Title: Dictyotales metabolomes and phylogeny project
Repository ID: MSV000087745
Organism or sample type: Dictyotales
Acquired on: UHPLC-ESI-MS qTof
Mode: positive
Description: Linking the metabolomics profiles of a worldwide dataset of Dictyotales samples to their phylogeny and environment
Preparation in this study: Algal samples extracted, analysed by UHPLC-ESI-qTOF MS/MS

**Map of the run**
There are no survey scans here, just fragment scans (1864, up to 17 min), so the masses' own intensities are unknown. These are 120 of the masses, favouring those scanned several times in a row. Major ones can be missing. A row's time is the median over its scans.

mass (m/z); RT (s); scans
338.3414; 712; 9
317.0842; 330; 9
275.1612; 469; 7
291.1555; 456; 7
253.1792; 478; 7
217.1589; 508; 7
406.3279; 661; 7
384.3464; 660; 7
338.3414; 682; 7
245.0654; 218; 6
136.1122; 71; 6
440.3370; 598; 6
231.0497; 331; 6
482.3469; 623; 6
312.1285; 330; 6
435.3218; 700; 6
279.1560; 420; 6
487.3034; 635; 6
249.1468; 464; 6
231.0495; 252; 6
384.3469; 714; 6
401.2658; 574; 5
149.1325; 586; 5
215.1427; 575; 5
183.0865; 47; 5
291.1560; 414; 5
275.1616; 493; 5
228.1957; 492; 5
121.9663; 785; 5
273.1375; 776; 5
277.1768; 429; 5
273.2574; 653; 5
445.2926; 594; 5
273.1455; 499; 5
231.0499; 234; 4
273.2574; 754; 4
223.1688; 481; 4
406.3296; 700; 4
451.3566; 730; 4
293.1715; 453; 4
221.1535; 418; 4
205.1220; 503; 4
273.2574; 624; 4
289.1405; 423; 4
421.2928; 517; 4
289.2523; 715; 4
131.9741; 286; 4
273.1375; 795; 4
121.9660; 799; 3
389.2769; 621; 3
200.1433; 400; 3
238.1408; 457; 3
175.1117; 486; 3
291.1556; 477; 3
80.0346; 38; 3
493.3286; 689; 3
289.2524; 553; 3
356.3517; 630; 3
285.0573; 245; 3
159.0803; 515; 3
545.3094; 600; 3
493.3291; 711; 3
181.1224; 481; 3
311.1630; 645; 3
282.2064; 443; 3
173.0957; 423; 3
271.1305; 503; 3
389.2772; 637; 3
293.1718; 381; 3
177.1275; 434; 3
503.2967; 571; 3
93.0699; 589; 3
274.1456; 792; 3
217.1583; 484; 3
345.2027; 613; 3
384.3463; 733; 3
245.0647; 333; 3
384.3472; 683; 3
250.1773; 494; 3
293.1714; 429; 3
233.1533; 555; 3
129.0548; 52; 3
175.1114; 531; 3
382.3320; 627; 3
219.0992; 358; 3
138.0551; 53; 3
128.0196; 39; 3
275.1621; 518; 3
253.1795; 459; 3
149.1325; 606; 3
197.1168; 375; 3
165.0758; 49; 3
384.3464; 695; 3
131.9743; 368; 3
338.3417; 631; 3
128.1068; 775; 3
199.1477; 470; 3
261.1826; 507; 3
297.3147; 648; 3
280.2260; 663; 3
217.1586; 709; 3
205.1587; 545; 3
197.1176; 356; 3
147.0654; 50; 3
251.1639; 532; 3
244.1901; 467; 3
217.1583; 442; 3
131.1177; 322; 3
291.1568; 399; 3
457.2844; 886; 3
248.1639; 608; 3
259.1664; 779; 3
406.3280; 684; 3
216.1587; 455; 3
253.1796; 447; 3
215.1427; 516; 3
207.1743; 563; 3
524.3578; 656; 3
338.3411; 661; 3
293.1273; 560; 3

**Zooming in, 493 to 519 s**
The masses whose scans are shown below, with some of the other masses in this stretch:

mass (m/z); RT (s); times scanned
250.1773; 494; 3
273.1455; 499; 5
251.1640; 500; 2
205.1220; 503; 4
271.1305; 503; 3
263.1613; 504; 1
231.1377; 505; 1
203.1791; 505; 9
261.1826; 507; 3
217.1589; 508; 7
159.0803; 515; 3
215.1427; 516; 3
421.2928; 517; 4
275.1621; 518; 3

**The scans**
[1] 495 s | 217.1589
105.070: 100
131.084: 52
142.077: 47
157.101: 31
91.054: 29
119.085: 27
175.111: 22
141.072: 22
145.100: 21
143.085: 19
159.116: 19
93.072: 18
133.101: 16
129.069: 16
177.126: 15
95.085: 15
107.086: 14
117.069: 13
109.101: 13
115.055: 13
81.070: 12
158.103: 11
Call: Ion formula C15H21O+; adduct and structure open. Confidence 1.00. Likely class: Prenol lipids.
Peak formulas, by exact mass:
m/z 81.070 C6H9+
m/z 91.054 C7H7+
m/z 95.085 C7H11+
m/z 105.070 C8H9+
m/z 107.086 C8H11+
m/z 109.101 C8H13+
m/z 117.069 C9H9+
m/z 119.085 C9H11+
m/z 129.069 C10H9+
m/z 131.084 C10H11+
m/z 133.101 C10H13+
m/z 142.077 C11H10+•
m/z 143.085 C11H11+
m/z 157.101 C12H13+
m/z 159.116 C12H15+
m/z 175.111 C12H15O+

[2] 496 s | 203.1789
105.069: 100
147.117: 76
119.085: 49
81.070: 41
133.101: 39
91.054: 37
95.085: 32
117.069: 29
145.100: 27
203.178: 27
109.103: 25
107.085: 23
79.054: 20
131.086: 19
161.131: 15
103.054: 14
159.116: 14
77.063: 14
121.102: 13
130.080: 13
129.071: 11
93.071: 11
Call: Ion formula C15H23+; adduct and structure open. Confidence 1.00.
Peak formulas, by exact mass:
m/z 79.054 C6H7+
m/z 81.070 C6H9+
m/z 91.054 C7H7+
m/z 95.085 C7H11+
m/z 103.054 C8H7+
m/z 105.069 C8H9+
m/z 107.085 C8H11+
m/z 117.069 C9H9+
m/z 119.085 C9H11+
m/z 121.102 C9H13+
m/z 131.086 C10H11+
m/z 133.101 C10H13+
m/z 145.100 C11H13+
m/z 147.117 C11H15+
m/z 203.178 C15H23+ (precursor)

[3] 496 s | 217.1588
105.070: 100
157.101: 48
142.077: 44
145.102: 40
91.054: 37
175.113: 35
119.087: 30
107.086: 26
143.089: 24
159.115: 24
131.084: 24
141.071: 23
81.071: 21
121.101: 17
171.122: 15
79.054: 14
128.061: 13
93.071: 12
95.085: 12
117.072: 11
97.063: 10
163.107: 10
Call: Ion formula C15H21O+; adduct and structure open. Confidence 1.00. Likely class: Prenol lipids.
Peak formulas, by exact mass:
m/z 79.054 C6H7+
m/z 81.071 C6H9+
m/z 91.054 C7H7+
m/z 93.071 C7H9+
m/z 95.085 C7H11+
m/z 105.070 C8H9+
m/z 107.086 C8H11+
m/z 121.101 C9H13+
m/z 128.061 C10H8+•
m/z 142.077 C11H10+•
m/z 145.102 C11H13+
m/z 157.101 C12H13+

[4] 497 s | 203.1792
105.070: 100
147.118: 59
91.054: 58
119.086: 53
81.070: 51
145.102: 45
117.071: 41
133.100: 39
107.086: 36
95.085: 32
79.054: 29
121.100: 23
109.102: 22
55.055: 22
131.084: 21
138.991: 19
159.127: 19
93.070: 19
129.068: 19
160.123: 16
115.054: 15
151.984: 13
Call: Ion formula C15H23+; adduct and structure open. Confidence 1.00.
Peak formulas, by exact mass:
m/z 55.055 C4H7+
m/z 79.054 C6H7+
m/z 81.070 C6H9+
m/z 91.054 C7H7+
m/z 93.070 C7H9+
m/z 95.085 C7H11+
m/z 105.070 C8H9+
m/z 107.086 C8H11+
m/z 109.102 C8H13+
m/z 119.086 C9H11+
m/z 121.100 C9H13+
m/z 133.100 C10H13+
m/z 145.102 C11H13+
m/z 147.118 C11H15+

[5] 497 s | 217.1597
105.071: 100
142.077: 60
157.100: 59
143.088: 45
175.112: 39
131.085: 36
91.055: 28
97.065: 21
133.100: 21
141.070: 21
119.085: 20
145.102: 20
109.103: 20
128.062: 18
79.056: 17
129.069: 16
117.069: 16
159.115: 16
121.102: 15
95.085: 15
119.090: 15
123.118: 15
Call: Losses from the precursor: C3H6 to 175.112. Small ions: 131.085 C10H11+, 129.069 C10H9+, 119.085 C9H11+, 97.065 C6H9O+, 95.085 C7H11+, 91.055 C7H7+. Formula: undetermined. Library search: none.

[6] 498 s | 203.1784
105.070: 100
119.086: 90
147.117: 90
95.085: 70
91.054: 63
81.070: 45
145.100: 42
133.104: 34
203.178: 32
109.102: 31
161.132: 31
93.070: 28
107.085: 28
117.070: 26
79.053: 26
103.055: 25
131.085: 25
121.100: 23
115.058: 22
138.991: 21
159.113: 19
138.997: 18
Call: Ion formula C15H23+; adduct and structure open. Confidence 1.00.
Peak formulas, by exact mass:
m/z 79.053 C6H7+
m/z 81.070 C6H9+
m/z 91.054 C7H7+
m/z 93.070 C7H9+
m/z 95.085 C7H11+
m/z 103.055 C8H7+
m/z 105.070 C8H9+
m/z 107.085 C8H11+
m/z 109.102 C8H13+
m/z 117.070 C9H9+
m/z 119.086 C9H11+
m/z 131.085 C10H11+
m/z 147.117 C11H15+
m/z 161.132 C12H17+
m/z 203.178 C15H23+ (precursor)

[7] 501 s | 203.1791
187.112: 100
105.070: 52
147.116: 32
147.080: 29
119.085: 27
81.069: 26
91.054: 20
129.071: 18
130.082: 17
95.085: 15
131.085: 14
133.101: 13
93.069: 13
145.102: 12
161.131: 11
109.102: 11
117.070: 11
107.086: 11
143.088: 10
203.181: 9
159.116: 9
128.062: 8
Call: Ion formula C15H23+; adduct and structure open. Confidence 0.99.
Peak formulas, by exact mass:
m/z 81.069 C6H9+
m/z 91.054 C7H7+
m/z 93.069 C7H9+
m/z 95.085 C7H11+
m/z 105.070 C8H9+
m/z 109.102 C8H13+
m/z 117.070 C9H9+
m/z 119.085 C9H11+
m/z 131.085 C10H11+
m/z 133.101 C10H13+
m/z 145.102 C11H13+
m/z 147.116 C11H15+
m/z 161.131 C12H17+
m/z 203.181 C15H23+ (precursor)

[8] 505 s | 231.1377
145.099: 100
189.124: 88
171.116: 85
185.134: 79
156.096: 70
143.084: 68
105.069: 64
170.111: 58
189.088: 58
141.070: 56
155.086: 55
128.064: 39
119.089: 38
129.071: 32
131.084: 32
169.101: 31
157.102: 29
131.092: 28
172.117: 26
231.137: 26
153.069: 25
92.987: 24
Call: Ion formula C15H19O2+; adduct and structure open. Much of the strong signal is not assigned to this ion.

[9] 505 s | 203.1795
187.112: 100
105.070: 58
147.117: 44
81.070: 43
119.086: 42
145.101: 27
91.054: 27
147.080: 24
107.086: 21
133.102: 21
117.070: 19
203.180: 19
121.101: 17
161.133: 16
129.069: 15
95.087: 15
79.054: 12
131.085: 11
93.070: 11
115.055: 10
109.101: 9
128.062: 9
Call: Ion formula C15H23+; adduct and structure open. Confidence 0.99.
Peak formulas, by exact mass:
m/z 79.054 C6H7+
m/z 81.070 C6H9+
m/z 91.054 C7H7+
m/z 93.070 C7H9+
m/z 105.070 C8H9+
m/z 107.086 C8H11+
m/z 109.101 C8H13+
m/z 117.070 C9H9+
m/z 119.086 C9H11+
m/z 121.101 C9H13+
m/z 131.085 C10H11+
m/z 133.102 C10H13+
m/z 145.101 C11H13+
m/z 147.117 C11H15+
m/z 161.133 C12H17+
m/z 203.180 C15H23+ (precursor)

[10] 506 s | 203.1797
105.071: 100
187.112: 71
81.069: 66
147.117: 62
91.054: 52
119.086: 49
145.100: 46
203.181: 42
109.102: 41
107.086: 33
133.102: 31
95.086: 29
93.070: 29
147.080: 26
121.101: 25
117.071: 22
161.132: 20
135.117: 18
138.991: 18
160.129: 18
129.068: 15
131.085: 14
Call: Ion formula C15H23+; adduct and structure open. Confidence 1.00.
Peak formulas, by exact mass:
m/z 81.069 C6H9+
m/z 91.054 C7H7+
m/z 93.070 C7H9+
m/z 95.086 C7H11+
m/z 105.071 C8H9+
m/z 107.086 C8H11+
m/z 109.102 C8H13+
m/z 119.086 C9H11+
m/z 121.101 C9H13+
m/z 131.085 C10H11+
m/z 135.117 C10H15+
m/z 147.117 C11H15+
m/z 161.132 C12H17+
m/z 203.181 C15H23+ (precursor)

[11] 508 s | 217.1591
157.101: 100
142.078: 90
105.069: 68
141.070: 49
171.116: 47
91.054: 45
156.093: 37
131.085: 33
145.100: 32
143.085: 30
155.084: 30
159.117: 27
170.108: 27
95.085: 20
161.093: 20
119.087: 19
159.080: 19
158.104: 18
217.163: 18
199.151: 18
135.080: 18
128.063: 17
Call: Ion formula C15H21O+; adduct and structure open. Confidence 1.00. Likely class: Prenol lipids.
Peak formulas, by exact mass:
m/z 91.054 C7H7+
m/z 95.085 C7H11+
m/z 105.069 C8H9+
m/z 131.085 C10H11+
m/z 135.080 C9H11O+
m/z 142.078 C11H10+•
m/z 143.085 C11H11+
m/z 145.100 C11H13+
m/z 156.093 C12H12+•
m/z 157.101 C12H13+
m/z 159.080 C11H11O+
m/z 159.117 C12H15+
m/z 170.108 C13H14+•
m/z 171.116 C13H15+

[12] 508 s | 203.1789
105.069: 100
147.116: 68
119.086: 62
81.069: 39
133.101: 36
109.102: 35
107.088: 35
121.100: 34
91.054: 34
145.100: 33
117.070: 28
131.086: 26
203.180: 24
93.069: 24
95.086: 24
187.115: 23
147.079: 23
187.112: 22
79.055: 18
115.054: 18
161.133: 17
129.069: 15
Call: Ion formula C15H23+; adduct and structure open. Confidence 1.00.
Peak formulas, by exact mass:
m/z 81.069 C6H9+
m/z 91.054 C7H7+
m/z 93.069 C7H9+
m/z 95.086 C7H11+
m/z 105.069 C8H9+
m/z 109.102 C8H13+
m/z 117.070 C9H9+
m/z 119.086 C9H11+
m/z 121.100 C9H13+
m/z 131.086 C10H11+
m/z 133.101 C10H13+
m/z 147.116 C11H15+
m/z 161.133 C12H17+
m/z 203.180 C15H23+ (precursor)

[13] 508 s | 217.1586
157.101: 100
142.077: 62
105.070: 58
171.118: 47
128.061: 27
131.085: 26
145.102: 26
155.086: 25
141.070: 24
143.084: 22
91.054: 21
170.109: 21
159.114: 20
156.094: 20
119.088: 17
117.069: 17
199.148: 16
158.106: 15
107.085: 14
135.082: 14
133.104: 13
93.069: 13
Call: Ion formula C15H21O+; adduct and structure open. Confidence 1.00. Likely class: Prenol lipids.
Peak formulas, by exact mass:
m/z 91.054 C7H7+
m/z 93.069 C7H9+
m/z 105.070 C8H9+
m/z 107.085 C8H11+
m/z 117.069 C9H9+
m/z 131.085 C10H11+
m/z 142.077 C11H10+•
m/z 155.086 C12H11+
m/z 156.094 C12H12+•
m/z 157.101 C12H13+
m/z 170.109 C13H14+•
m/z 199.148 C15H19+

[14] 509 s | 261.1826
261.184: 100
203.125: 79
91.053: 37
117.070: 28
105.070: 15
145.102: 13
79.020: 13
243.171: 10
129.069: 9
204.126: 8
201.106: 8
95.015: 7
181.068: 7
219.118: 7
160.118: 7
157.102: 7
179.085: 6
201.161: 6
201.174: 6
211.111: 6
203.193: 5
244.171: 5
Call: Formula: undetermined. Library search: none.

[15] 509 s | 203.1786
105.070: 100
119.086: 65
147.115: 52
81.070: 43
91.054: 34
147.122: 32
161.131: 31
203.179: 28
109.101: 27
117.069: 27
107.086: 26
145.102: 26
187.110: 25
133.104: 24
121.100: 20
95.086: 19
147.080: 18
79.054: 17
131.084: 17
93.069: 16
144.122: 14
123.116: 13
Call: Ion formula C15H23+; adduct and structure open. This scan alone may not settle the call. Confidence 0.97.
Peak formulas, by exact mass:
m/z 79.054 C6H7+
m/z 81.070 C6H9+
m/z 91.054 C7H7+
m/z 93.069 C7H9+
m/z 95.086 C7H11+
m/z 105.070 C8H9+
m/z 107.086 C8H11+
m/z 109.101 C8H13+
m/z 119.086 C9H11+
m/z 123.116 C9H15+
m/z 203.179 C15H23+ (precursor)

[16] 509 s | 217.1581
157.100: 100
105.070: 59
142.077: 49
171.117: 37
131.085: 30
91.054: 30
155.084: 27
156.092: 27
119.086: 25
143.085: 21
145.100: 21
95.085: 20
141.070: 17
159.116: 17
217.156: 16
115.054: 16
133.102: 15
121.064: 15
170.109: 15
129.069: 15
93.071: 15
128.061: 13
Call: Ion formula C15H21O+; adduct and structure open. Confidence 1.00. Likely class: Prenol lipids.
Peak formulas, by exact mass:
m/z 91.054 C7H7+
m/z 93.071 C7H9+
m/z 95.085 C7H11+
m/z 105.070 C8H9+
m/z 115.054 C9H7+
m/z 119.086 C9H11+
m/z 121.064 C8H9O+
m/z 128.061 C10H8+•
m/z 129.069 C10H9+
m/z 131.085 C10H11+
m/z 142.077 C11H10+•
m/z 143.085 C11H11+
m/z 155.084 C12H11+
m/z 156.092 C12H12+•
m/z 157.100 C12H13+
m/z 159.116 C12H15+
m/z 170.109 C13H14+•
m/z 171.117 C13H15+
m/z 217.156 C15H21O+ (precursor)

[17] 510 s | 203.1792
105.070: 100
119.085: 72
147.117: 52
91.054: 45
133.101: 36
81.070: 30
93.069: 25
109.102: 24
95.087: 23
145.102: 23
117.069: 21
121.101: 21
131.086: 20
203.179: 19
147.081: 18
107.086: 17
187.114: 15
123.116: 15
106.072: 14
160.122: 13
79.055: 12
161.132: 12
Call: Ion formula C15H23+; adduct and structure open. Confidence 0.99.
Peak formulas, by exact mass:
m/z 79.055 C6H7+
m/z 81.070 C6H9+
m/z 91.054 C7H7+
m/z 93.069 C7H9+
m/z 105.070 C8H9+
m/z 107.086 C8H11+
m/z 117.069 C9H9+
m/z 119.085 C9H11+
m/z 121.101 C9H13+
m/z 123.116 C9H15+
m/z 131.086 C10H11+
m/z 133.101 C10H13+
m/z 145.102 C11H13+
m/z 147.117 C11H15+
m/z 161.132 C12H17+
m/z 203.179 C15H23+ (precursor)

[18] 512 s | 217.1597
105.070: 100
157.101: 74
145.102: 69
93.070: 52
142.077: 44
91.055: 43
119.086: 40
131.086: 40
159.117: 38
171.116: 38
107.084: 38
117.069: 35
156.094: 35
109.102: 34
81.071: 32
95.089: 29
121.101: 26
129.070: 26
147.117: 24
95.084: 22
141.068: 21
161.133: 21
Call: Small ions: 161.133 C12H17+, 157.101 C12H13+, 147.117 C11H15+, 131.086 C10H11+, 121.101 C9H13+, 105.070 C8H9+, 93.070 C7H9+, 91.055 C7H7+. Formula: undetermined. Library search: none.

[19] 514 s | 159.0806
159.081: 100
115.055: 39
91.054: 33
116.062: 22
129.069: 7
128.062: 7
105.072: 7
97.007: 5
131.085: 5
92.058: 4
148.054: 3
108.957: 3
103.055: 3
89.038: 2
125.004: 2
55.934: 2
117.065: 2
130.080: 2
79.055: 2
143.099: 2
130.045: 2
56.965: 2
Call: Ion formula C11H11O+; adduct and structure open. May be an in-source fragment. Confidence 0.98.
Peak formulas, by exact mass:
m/z 79.055 C6H7+
m/z 89.038 C7H5+
m/z 91.054 C7H7+
m/z 115.055 C9H7+
m/z 116.062 C9H8+•
m/z 128.062 C10H8+•
m/z 129.069 C10H9+
m/z 131.085 C10H11+
m/z 159.081 C11H11O+ (precursor)

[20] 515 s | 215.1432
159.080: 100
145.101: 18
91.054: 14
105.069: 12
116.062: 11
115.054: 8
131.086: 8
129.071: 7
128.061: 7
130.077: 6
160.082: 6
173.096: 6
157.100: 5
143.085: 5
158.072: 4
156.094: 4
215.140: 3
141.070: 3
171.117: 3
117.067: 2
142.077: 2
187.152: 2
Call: Ion formula C15H19O+; adduct and structure open. Confidence 1.00.
Peak formulas, by exact mass:
m/z 91.054 C7H7+
m/z 105.069 C8H9+
m/z 115.054 C9H7+
m/z 116.062 C9H8+•
m/z 131.086 C10H11+
m/z 143.085 C11H11+
m/z 145.101 C11H13+
m/z 157.100 C12H13+
m/z 159.080 C11H11O+
m/z 173.096 C12H13O+
Candidates for C15H18O [M+H]+, with the chance of each:
5% Pyrocurzerenone, dihydro-, Cc1cc2occ(C)c2c2c1CCC(C)C2
5% Farfugin A, Cc1cc2occ(C)c2c2c1CCCC2C
90% other

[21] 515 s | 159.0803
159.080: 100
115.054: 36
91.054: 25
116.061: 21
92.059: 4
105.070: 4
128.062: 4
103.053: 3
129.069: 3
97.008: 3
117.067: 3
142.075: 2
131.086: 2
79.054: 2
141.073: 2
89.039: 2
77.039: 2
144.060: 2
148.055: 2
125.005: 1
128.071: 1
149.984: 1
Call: Ion formula C11H11O+; adduct and structure open. Confidence 1.00.
Peak formulas, by exact mass:
m/z 77.039 C6H5+
m/z 79.054 C6H7+
m/z 89.039 C7H5+
m/z 91.054 C7H7+
m/z 103.053 C8H7+
m/z 105.070 C8H9+
m/z 115.054 C9H7+
m/z 116.061 C9H8+•
m/z 129.069 C10H9+
m/z 131.086 C10H11+
m/z 159.080 C11H11O+ (precursor)

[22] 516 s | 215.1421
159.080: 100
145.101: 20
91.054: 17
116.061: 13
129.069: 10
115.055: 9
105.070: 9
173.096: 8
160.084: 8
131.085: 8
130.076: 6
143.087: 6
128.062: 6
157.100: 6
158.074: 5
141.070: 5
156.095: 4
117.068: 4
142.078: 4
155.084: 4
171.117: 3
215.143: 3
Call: Ion formula C15H19O+; adduct and structure open. Confidence 1.00.
Peak formulas, by exact mass:
m/z 91.054 C7H7+
m/z 105.070 C8H9+
m/z 116.061 C9H8+•
m/z 129.069 C10H9+
m/z 131.085 C10H11+
m/z 141.070 C11H9+
m/z 145.101 C11H13+
m/z 157.100 C12H13+
m/z 159.080 C11H11O+
m/z 173.096 C12H13O+
m/z 215.143 C15H19O+ (precursor)
Candidates for C15H18O [M+H]+, with the chance of each:
5% Pyrocurzerenone, dihydro-, Cc1cc2occ(C)c2c2c1CCC(C)C2
5% Farfugin A, Cc1cc2occ(C)c2c2c1CCCC2C
90% other

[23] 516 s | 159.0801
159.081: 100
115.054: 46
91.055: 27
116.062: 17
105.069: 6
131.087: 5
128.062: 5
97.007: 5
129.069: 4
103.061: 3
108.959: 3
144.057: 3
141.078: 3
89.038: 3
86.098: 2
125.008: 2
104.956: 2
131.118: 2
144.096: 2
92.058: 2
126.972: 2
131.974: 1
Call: Ion formula C11H11O+; adduct and structure open. Confidence 1.00.
Peak formulas, by exact mass:
m/z 89.038 C7H5+
m/z 91.055 C7H7+
m/z 105.069 C8H9+
m/z 115.054 C9H7+
m/z 116.062 C9H8+•
m/z 128.062 C10H8+•
m/z 129.069 C10H9+
m/z 159.081 C11H11O+ (precursor)

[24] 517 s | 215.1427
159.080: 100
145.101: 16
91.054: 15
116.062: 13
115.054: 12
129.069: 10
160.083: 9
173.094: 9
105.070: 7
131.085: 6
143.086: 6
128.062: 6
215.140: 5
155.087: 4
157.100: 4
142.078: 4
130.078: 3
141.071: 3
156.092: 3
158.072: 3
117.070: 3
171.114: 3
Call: Ion formula C15H19O+; adduct and structure open. Confidence 1.00.
Peak formulas, by exact mass:
m/z 91.054 C7H7+
m/z 105.070 C8H9+
m/z 115.054 C9H7+
m/z 116.062 C9H8+•
m/z 129.069 C10H9+
m/z 131.085 C10H11+
m/z 143.086 C11H11+
m/z 145.101 C11H13+
m/z 157.100 C12H13+
m/z 159.080 C11H11O+
m/z 215.140 C15H19O+ (precursor)

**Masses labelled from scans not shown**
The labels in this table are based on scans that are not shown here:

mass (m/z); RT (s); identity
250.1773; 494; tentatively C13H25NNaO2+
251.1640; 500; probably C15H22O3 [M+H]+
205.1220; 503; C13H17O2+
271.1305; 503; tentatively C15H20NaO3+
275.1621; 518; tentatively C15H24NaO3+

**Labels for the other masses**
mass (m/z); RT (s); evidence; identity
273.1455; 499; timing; probably [M+Na]+ of the molecule that gives 251.1640 (C15H22O3)
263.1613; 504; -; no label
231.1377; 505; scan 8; probably C15H19O2+ (the spectrum may be mixed)
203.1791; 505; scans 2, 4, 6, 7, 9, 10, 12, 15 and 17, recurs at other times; C15H23+ (perhaps background, or a peak's tail)
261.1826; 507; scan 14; no label
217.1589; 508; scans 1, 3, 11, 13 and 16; C15H21O+
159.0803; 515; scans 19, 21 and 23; probably C11H11O+
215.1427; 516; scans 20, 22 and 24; C15H19O+
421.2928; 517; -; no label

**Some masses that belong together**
- At 500 s, 2 masses probably come from one molecule, C15H22O3: 251.1640 [M+H]+ and 273.1455 [M+Na]+.